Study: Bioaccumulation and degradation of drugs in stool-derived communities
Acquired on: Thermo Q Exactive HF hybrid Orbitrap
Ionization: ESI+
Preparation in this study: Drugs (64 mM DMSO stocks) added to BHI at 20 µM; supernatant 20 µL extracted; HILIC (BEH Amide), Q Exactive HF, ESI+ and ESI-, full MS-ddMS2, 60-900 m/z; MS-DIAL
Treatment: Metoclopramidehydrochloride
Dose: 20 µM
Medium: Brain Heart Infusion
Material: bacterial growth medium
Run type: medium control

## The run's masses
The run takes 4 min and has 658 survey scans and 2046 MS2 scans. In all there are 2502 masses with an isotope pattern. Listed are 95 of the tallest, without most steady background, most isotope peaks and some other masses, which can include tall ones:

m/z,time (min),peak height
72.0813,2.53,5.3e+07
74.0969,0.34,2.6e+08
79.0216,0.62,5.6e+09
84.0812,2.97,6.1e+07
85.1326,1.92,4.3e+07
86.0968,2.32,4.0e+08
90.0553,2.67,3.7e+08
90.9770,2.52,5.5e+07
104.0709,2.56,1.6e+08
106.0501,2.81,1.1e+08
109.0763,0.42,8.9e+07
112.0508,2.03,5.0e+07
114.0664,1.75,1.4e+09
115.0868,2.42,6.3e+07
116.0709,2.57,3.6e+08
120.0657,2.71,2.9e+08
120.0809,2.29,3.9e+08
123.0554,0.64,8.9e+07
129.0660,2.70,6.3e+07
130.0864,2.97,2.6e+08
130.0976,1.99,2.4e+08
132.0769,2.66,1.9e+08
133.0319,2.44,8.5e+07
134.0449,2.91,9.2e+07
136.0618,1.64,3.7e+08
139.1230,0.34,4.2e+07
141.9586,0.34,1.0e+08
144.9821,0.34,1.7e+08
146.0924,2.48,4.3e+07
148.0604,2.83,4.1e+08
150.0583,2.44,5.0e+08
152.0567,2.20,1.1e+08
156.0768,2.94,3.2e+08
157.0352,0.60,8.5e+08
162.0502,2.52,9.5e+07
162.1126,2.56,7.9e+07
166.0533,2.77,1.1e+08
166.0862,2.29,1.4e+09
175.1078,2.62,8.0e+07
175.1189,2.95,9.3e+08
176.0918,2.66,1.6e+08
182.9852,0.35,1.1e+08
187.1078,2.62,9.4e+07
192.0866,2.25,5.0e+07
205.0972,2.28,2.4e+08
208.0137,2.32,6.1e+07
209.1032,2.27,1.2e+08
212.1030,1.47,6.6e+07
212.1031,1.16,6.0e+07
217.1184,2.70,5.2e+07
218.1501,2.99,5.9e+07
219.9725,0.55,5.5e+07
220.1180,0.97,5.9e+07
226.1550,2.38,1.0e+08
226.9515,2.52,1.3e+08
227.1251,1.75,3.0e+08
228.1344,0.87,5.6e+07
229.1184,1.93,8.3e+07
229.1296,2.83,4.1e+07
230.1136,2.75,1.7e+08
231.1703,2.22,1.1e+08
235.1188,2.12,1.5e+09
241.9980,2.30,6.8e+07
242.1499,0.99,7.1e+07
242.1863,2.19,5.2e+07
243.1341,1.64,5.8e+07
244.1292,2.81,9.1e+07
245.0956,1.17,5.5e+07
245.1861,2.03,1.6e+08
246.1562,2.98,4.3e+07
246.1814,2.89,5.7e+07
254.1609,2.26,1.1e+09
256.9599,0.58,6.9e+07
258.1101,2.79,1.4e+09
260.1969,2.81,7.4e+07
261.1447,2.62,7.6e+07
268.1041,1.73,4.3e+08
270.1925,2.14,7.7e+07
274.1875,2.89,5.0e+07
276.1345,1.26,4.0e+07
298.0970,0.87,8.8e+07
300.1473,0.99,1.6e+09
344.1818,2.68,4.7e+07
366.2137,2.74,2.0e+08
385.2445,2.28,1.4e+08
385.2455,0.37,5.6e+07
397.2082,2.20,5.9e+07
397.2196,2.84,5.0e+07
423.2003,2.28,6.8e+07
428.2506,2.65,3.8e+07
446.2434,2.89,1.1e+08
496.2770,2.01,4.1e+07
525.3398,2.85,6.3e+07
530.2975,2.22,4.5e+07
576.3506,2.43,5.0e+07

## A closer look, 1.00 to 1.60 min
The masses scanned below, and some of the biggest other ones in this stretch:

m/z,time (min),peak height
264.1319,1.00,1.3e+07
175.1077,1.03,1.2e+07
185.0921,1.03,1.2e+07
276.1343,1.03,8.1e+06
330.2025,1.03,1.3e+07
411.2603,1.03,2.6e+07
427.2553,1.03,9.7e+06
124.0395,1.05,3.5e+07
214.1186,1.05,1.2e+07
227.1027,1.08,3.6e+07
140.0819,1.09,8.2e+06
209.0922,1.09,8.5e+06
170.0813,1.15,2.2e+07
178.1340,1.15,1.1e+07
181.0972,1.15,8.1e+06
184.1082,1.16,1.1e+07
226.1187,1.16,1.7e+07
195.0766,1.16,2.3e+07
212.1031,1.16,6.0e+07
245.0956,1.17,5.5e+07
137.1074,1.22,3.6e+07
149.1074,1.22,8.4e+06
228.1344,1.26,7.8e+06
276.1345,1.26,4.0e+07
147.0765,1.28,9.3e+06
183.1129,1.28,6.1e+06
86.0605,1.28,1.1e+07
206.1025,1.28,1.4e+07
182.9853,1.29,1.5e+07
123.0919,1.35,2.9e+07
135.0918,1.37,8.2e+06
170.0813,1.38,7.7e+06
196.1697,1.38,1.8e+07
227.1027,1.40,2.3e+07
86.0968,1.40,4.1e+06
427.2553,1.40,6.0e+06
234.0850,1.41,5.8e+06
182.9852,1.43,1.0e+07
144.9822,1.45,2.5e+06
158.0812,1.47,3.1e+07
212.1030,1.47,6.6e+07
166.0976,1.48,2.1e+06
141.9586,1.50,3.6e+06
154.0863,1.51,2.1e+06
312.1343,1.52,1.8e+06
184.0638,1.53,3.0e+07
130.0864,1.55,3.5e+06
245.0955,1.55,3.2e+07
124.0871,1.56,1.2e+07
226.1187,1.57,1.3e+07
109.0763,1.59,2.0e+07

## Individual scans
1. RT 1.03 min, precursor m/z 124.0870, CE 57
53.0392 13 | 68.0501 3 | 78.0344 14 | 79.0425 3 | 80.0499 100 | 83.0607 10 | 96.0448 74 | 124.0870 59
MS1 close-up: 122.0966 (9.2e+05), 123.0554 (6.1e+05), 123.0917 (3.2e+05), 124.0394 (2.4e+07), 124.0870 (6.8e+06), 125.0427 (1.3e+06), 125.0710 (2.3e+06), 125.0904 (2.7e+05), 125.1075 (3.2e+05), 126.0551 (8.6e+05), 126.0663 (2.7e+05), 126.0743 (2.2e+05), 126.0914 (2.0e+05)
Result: Likely formula C6H9N3 ([M+H]+, ion C6H10N3+). (p = 0.99).
Peak assignments: 53.0392 = C4H5+; 78.0344 = C5H4N+; 80.0499 = C5H6N+; 83.0607 = C4H7N2+; 124.0870 = C6H10N3+ precursor
Structure candidates for C6H9N3 [M+H]+, most likely first: benzene-1,3,5-triamine, Nc1cc(N)cc(N)c1 (0.12); 2,5-dimethylpyrimidin-4-amine, Cc1ncc(C)c(N)n1 (0.05); 2-amino-4,6-dimethylpyrimidine, Cc1cc(C)nc(N)n1 (0.04); other (0.79)

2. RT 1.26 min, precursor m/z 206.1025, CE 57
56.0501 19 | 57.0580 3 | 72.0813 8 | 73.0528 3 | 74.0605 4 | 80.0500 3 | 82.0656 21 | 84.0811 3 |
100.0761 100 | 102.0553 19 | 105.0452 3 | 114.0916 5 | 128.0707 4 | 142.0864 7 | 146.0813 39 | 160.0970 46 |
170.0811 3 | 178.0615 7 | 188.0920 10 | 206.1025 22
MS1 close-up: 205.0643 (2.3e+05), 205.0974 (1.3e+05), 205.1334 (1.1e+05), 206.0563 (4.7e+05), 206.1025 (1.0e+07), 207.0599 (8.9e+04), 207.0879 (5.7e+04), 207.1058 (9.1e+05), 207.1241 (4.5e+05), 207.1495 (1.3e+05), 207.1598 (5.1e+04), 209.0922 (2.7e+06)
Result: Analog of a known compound (CC(=O)OC(C)C(NC(C)C(O)O)C(=O)O); mass difference -30.0106, -CH2O. Likely C8H15NO5, observed as [M+H]+. The scaffold is a hypothesis.
Peak assignments: 56.0501 = C3H6N+; 74.0605 = C3H8NO+; 82.0656 = C5H8N+; 84.0811 = C5H10N+; 100.0761 = C5H10NO+; 102.0553 = C4H8NO2+; 128.0707 = C6H10NO2+; 142.0864 = C7H12NO2+; 146.0813 = C6H12NO3+; 160.0970 = C7H14NO3+; 188.0920 = C8H14NO4+; 206.1025 = C8H16NO5+ precursor

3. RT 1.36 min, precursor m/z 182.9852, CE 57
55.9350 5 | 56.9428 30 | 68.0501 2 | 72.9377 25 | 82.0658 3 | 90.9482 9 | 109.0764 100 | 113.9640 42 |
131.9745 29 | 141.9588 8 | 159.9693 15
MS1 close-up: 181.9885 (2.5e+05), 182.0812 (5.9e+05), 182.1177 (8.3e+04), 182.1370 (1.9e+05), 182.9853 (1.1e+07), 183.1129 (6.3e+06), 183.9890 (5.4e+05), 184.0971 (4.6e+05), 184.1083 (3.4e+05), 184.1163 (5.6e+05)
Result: Reads as inorganic or metal-containing ion. (p = 0.80)

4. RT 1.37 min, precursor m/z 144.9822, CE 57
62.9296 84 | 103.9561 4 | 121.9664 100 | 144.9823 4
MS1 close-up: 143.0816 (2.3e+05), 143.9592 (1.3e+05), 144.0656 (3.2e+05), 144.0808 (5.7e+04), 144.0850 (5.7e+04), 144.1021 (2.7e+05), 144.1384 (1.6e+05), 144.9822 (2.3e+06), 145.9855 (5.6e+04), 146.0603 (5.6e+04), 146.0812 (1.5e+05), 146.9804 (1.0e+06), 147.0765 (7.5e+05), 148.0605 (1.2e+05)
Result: Reads as inorganic or metal-containing ion. (p = 0.80)

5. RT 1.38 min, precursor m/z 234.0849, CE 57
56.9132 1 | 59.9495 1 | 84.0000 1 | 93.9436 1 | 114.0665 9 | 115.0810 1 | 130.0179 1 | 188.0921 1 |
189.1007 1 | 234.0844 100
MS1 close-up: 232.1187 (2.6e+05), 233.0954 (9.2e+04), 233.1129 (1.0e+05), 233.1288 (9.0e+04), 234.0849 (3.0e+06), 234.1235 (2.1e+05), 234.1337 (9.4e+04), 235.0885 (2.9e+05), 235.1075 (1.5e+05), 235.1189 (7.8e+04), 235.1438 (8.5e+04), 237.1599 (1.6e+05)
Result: Best ion formula, uncertain: C9H13N3NaO3+. Another ion of the same compound would help confirm this. (p = 0.81).
Peak assignments: 114.0665 = C4H8N3O+; 234.0844 = C9H13N3NaO3+ precursor

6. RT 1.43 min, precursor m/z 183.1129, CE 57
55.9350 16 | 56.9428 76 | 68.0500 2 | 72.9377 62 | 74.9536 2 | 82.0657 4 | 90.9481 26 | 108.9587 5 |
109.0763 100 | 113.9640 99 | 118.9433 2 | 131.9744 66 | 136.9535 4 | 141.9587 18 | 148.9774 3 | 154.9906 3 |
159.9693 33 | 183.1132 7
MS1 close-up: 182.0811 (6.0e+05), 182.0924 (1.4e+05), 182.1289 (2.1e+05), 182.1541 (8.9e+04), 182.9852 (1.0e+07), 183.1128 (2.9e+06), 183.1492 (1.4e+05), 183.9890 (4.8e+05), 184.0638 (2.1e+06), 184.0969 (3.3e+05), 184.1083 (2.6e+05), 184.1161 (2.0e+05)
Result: Reads as inorganic or metal-containing ion. (p = 0.80) The spectrum may be mixed.

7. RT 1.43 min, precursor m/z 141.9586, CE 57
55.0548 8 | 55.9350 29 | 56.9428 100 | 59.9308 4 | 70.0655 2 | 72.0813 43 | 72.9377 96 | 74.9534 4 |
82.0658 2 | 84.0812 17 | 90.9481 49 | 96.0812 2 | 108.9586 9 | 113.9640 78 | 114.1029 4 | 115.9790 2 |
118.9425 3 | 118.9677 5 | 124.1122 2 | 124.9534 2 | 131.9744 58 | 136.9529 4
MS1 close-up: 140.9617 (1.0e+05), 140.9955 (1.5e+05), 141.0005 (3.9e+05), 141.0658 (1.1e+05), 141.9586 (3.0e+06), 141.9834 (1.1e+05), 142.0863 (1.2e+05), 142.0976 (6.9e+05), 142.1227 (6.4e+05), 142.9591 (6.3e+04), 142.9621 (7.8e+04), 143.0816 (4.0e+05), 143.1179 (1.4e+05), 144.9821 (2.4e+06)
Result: Reads as inorganic or metal-containing ion. (p = 0.80)

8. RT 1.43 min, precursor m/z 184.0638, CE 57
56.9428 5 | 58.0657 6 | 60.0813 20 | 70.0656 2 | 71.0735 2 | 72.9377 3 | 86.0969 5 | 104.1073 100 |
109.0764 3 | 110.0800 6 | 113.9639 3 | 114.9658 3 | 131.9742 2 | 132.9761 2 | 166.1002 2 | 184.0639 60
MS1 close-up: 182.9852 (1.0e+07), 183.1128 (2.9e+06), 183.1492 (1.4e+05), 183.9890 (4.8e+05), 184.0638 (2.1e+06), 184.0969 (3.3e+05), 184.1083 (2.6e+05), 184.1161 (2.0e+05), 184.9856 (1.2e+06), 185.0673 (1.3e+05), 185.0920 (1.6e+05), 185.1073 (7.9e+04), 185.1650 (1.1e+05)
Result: Likely choline sulfate, C[N+](C)(C)CCOS(=O)(=O)[O-] (C5H13NO4S, [M+H]+). (p = 0.82).
Peak assignments: 58.0657 = C3H8N+ dimethyliminium; 60.0813 = C3H10N+ protonated trimethylamine; 86.0969 = C5H12N+; 104.1073 = C5H14NO+ choline; 184.0639 = C5H14NO4S+ precursor
Structure candidates for C5H13NO4S [M+H]+, most likely first: choline sulfate, C[N+](C)(C)CCOS(=O)(=O)[O-] (0.82); other (0.18)

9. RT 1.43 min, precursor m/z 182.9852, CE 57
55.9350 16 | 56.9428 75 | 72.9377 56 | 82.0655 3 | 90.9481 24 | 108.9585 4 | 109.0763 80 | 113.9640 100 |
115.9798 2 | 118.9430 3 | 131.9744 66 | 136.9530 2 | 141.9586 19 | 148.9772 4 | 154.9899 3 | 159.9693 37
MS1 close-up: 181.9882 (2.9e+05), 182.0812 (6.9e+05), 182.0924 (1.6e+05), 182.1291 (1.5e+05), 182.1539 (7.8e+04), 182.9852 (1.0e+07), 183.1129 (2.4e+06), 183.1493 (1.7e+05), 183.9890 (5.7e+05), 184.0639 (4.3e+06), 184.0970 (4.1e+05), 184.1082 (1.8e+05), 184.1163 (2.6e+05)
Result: Reads as inorganic or metal-containing ion. (p = 0.80)

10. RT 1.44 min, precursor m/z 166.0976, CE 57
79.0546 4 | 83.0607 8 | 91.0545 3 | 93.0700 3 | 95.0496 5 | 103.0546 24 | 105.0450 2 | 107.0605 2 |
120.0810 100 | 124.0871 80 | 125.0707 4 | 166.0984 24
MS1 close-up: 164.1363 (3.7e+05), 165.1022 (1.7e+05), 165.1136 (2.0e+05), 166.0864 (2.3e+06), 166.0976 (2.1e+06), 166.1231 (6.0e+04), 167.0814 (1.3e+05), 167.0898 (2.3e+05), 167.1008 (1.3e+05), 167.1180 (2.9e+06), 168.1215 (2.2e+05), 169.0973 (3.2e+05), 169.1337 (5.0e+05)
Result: Likely formula C8H11N3O ([M+H]+, ion C8H12N3O+). The spectrum may be mixed.

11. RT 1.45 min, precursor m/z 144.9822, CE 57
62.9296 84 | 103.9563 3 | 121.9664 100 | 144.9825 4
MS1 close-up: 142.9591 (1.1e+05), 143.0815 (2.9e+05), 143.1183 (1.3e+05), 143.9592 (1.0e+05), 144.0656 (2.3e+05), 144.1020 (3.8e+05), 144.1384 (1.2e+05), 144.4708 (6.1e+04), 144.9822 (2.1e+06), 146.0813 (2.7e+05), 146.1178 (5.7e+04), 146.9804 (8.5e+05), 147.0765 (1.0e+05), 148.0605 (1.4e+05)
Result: Reads as inorganic or metal-containing ion. (p = 0.80)

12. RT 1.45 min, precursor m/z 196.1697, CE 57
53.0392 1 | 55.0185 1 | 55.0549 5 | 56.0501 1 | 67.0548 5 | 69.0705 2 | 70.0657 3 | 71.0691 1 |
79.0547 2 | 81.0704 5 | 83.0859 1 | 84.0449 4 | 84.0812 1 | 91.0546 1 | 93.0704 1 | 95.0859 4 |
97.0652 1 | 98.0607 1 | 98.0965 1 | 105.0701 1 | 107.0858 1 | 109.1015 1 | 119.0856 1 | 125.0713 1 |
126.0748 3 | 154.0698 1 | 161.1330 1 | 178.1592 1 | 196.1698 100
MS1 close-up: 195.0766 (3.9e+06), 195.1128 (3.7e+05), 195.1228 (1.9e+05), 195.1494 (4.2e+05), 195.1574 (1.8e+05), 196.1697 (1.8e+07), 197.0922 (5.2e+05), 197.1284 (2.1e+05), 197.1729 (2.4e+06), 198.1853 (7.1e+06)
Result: Likely formula C12H21NO ([M+H]+, ion C12H22NO+). (p = 0.73).
Peak assignments: 53.0392 = C4H5+; 55.0185 = C3H3O+; 55.0549 = C4H7+; 56.0501 = C3H6N+; 67.0548 = C5H7+; 69.0705 = C5H9+; 70.0657 = C4H8N+; 79.0547 = C6H7+; 81.0704 = C6H9+; 83.0859 = C6H11+; 84.0449 = C4H6NO+; 84.0812 = C5H10N+; 91.0546 = C7H7+; 93.0704 = C7H9+; 95.0859 = C7H11+; 97.0652 = C6H9O+; 98.0607 = C5H8NO+; 98.0965 = C6H12N+; 105.0701 = C8H9+; 107.0858 = C8H11+; 109.1015 = C8H13+; 119.0856 = C9H11+; 161.1330 = C12H17+; 178.1592 = C12H20N+; 196.1698 = C12H22NO+ precursor
Structure candidates for C12H21NO [M+H]+, most likely first: 5-[(E)-oct-1-enyl]pyrrolidin-2-one, CCCCCCC=CC1CCC(=O)N1 (0.16); other (0.84)

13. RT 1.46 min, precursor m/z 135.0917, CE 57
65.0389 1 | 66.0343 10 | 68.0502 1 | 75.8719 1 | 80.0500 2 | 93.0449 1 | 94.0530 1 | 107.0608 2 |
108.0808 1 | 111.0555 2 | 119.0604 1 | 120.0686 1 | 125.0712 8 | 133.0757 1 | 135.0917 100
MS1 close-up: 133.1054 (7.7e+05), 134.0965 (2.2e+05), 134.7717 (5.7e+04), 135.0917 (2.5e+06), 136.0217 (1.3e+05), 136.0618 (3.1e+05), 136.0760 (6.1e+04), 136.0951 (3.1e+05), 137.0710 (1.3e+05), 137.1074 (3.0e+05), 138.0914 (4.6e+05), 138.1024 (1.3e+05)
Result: Likely formula C8H10N2 ([M+H]+, ion C8H11N2+). (p = 0.83).
Peak assignments: 65.0389 = C5H5+; 66.0343 = C4H4N+; 68.0502 = C4H6N+; 80.0500 = C5H6N+; 93.0449 = C5H5N2+; 107.0608 = C6H7N2+; 108.0808 = C7H10N+; 119.0604 = C7H7N2+; 120.0686 = C7H8N2+•; 135.0917 = C8H11N2+ precursor
Structure candidates for C8H10N2 [M+H]+, most likely first: 5,6,7,8-tetrahydroquinoxaline, c1cnc2c(n1)CCCC2 (0.13); 2-Allyl-6-methylpyrazine, C=CCc1cncc(C)n1 (0.06); other (0.81)

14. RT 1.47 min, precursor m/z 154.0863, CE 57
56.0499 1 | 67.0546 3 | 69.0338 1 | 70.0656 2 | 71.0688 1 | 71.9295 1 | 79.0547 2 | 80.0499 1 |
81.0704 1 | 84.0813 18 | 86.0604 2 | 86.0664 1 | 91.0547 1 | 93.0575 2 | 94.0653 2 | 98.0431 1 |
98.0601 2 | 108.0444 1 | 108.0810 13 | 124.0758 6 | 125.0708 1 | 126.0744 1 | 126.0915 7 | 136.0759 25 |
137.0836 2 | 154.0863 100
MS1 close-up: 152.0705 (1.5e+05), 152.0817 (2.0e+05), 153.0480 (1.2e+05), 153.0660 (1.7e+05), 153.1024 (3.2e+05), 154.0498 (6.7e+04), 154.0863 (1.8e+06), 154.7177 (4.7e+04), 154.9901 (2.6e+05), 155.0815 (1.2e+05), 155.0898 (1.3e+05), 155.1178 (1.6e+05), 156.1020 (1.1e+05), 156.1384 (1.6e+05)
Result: Likely formula C8H11NO2 ([M+H]+, ion C8H12NO2+). (p = 0.71).
Peak assignments: 56.0499 = C3H6N+; 67.0546 = C5H7+; 70.0656 = C4H8N+; 79.0547 = C6H7+; 80.0499 = C5H6N+; 81.0704 = C6H9+; 84.0813 = C5H10N+; 86.0604 = C4H8NO+; 91.0547 = C7H7+; 94.0653 = C6H8N+; 98.0601 = C5H8NO+; 108.0810 = C7H10N+; 124.0758 = C7H10NO+; 126.0915 = C7H12NO+; 136.0759 = C8H10NO+; 154.0863 = C8H12NO2+ precursor

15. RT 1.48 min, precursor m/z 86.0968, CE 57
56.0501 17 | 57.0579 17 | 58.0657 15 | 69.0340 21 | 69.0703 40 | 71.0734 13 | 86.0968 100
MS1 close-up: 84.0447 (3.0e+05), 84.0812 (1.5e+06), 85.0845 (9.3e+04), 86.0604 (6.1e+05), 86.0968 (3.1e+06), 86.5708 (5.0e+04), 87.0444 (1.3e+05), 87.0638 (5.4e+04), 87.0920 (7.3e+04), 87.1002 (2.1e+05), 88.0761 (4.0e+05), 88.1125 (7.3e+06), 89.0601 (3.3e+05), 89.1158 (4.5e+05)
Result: Likely formula C5H11N ([M+H]+, ion C5H12N+). (p = 0.78).
Peak assignments: 56.0501 = C3H6N+; 58.0657 = C3H8N+; 69.0703 = C5H9+; 86.0968 = C5H12N+ precursor
Structure candidates for C5H11N [M+H]+, most likely first: pentan-2-imine, CCCC(C)=N (0.15); Piperidine, C1CCNCC1 (0.10); other (0.75)

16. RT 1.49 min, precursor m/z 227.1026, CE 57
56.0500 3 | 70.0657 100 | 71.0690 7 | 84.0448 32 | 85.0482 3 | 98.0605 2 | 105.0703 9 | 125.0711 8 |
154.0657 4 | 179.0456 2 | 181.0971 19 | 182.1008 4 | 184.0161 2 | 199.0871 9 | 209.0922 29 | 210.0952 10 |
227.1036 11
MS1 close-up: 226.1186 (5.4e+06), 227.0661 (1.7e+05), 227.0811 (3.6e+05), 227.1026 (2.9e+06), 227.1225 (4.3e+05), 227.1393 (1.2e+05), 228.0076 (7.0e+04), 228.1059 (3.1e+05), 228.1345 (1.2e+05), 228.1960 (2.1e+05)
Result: [M+H]+ of C10H14N2O4; a weak lead is Cyclo(Pro-Glu), O=C(O)CCC1NC(=O)C2CCCN2C1=O or something close to it. (p = 0.62).
Peak assignments: 70.0657 = C4H8N+; 84.0448 = C4H6NO+; 105.0703 = C8H9+; 125.0711 = C6H9N2O+; 181.0971 = C9H13N2O2+; 209.0922 = C10H13N2O3+; 227.1036 = C10H15N2O4+ precursor

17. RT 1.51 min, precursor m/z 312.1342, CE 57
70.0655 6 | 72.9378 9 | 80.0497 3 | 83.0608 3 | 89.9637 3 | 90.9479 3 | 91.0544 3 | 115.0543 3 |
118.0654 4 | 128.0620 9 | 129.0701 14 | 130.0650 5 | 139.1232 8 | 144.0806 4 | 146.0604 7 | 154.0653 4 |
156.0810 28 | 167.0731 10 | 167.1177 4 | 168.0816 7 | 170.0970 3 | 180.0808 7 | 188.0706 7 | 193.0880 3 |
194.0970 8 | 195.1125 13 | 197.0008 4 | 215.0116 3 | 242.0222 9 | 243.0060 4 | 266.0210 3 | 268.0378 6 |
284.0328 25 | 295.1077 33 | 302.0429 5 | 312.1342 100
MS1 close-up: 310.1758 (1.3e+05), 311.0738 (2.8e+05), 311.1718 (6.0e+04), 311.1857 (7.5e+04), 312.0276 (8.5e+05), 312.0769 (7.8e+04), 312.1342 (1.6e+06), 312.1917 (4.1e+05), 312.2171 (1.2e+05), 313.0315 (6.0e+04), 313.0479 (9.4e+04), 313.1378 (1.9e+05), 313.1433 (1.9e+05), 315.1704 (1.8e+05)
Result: Best ion formula, uncertain: C17H18N3O3+. The call may need more than this one scan. (p = 0.82).
Peak assignments: 70.0655 = C4H8N+; 80.0497 = C5H6N+; 83.0608 = C4H7N2+; 91.0544 = C7H7+; 115.0543 = C9H7+; 118.0654 = C8H8N+; 128.0620 = C10H8+•; 129.0701 = C10H9+; 130.0650 = C9H8N+; 144.0806 = C10H10N+; 146.0604 = C9H8NO+; 154.0653 = C11H8N+; 156.0810 = C11H10N+; 167.0731 = C12H9N+•; 168.0816 = C12H10N+; 170.0970 = C12H12N+; 180.0808 = C13H10N+; 188.0706 = C11H10NO2+; 194.0970 = C14H12N+; 295.1077 = C17H15N2O3+; 312.1342 = C17H18N3O3+ precursor

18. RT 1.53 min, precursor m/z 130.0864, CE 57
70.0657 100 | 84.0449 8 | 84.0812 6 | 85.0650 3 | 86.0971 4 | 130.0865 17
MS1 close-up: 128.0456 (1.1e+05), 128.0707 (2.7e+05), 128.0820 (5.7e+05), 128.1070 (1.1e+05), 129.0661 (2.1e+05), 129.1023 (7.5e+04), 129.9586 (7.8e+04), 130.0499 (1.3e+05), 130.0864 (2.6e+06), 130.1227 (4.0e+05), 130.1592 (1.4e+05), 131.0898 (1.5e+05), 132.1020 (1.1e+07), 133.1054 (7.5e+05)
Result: The ion is C6H12NO2+. (p = 1.00).
Peak assignments: 70.0657 = C4H8N+; 84.0449 = C4H6NO+; 84.0812 = C5H10N+; 130.0865 = C6H12NO2+ precursor
Structure candidates for C6H11NO2 [M+H]+, most likely first: O=C(O)CC1CCCN1 (0.11); other (0.89)

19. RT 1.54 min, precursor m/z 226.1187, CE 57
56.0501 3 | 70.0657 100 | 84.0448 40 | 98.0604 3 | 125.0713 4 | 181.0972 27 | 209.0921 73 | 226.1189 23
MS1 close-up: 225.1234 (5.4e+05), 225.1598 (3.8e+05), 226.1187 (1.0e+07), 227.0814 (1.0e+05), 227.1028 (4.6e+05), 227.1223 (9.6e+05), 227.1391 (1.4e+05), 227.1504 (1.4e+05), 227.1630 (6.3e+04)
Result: Likely formula C10H15N3O3 ([M+H]+, ion C10H16N3O3+). (p = 0.87).
Peak assignments: 70.0657 = C4H8N+; 84.0448 = C4H6NO+; 125.0713 = C6H9N2O+; 181.0972 = C9H13N2O2+; 209.0921 = C10H13N2O3+; 226.1189 = C10H16N3O3+ precursor
Structure candidates for C10H15N3O3 [M+H]+, most likely first: NC(=O)CCC1NC(=O)C2CCCN2C1=O (in silico) (0.20); NC(=O)C1CCC(=O)N2CCCC2C(=O)N1 (0.04); NC(=O)C1CCCN1C(=O)C1CCC(=O)N1 (0.03); other (0.73)

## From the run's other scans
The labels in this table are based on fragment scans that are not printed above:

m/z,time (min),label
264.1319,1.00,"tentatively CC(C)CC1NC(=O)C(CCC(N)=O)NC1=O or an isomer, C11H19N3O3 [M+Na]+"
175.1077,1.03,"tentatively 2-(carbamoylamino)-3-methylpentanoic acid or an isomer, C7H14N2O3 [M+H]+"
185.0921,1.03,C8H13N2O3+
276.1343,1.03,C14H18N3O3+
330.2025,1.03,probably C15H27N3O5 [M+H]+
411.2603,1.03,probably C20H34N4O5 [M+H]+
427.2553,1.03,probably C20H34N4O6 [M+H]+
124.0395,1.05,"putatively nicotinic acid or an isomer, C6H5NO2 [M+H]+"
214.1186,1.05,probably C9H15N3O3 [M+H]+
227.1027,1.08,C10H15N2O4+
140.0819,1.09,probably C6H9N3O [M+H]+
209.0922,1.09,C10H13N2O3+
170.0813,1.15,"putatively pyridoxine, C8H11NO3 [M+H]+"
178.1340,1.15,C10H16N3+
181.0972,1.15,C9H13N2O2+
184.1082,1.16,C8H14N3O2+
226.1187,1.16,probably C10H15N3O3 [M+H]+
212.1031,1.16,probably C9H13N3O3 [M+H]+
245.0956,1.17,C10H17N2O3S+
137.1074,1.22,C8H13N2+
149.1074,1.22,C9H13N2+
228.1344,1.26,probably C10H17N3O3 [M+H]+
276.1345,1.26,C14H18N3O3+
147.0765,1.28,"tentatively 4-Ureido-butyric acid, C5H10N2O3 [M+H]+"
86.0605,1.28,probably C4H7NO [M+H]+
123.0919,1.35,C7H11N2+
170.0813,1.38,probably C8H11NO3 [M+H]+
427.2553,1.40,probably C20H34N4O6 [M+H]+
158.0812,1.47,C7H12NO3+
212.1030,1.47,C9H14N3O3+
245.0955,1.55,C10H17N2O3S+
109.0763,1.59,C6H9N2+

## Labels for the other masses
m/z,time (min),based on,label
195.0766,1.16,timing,probably [M+H-NH3]+ of the molecule that gives 212.1031 (C9H13N3O3)
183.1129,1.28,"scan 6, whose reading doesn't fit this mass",unknown
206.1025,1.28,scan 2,probably C8H15NO5 [M+H]+
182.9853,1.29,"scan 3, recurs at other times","probably an inorganic or metal-containing ion (perhaps background, or a peak's tail)"
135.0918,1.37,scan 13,probably C8H10N2 [M+H]+
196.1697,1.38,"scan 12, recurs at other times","probably C12H21NO [M+H]+ (perhaps background, or a peak's tail)"
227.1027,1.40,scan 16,"tentatively Cyclo(Pro-Glu) or an isomer, C10H14N2O4 [M+H]+"
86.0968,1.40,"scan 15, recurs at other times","probably C5H11N [M+H]+ (perhaps background, or a peak's tail)"
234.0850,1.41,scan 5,tentatively C9H13N3NaO3+
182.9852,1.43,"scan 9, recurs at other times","probably an inorganic or metal-containing ion (perhaps background, or a peak's tail)"
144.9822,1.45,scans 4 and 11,probably an inorganic or metal-containing ion
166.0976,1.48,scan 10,probably C8H11N3O [M+H]+ (the spectrum may be mixed)
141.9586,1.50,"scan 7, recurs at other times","probably an inorganic or metal-containing ion (perhaps background, or a peak's tail)"
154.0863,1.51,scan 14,probably C8H11NO2 [M+H]+
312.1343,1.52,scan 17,tentatively C17H18N3O3+
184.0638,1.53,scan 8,"likely choline sulfate, C5H13NO4S [M+H]+"
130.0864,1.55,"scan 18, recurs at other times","C6H12NO2+ (perhaps background, or a peak's tail)"
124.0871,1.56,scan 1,probably C6H9N3 [M+H]+
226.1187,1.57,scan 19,probably C10H15N3O3 [M+H]+

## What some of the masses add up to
- At 1.16 min, 2 masses probably come from one molecule, C9H13N3O3: 212.1031 [M+H]+ and 195.0766 [M+H-NH3]+.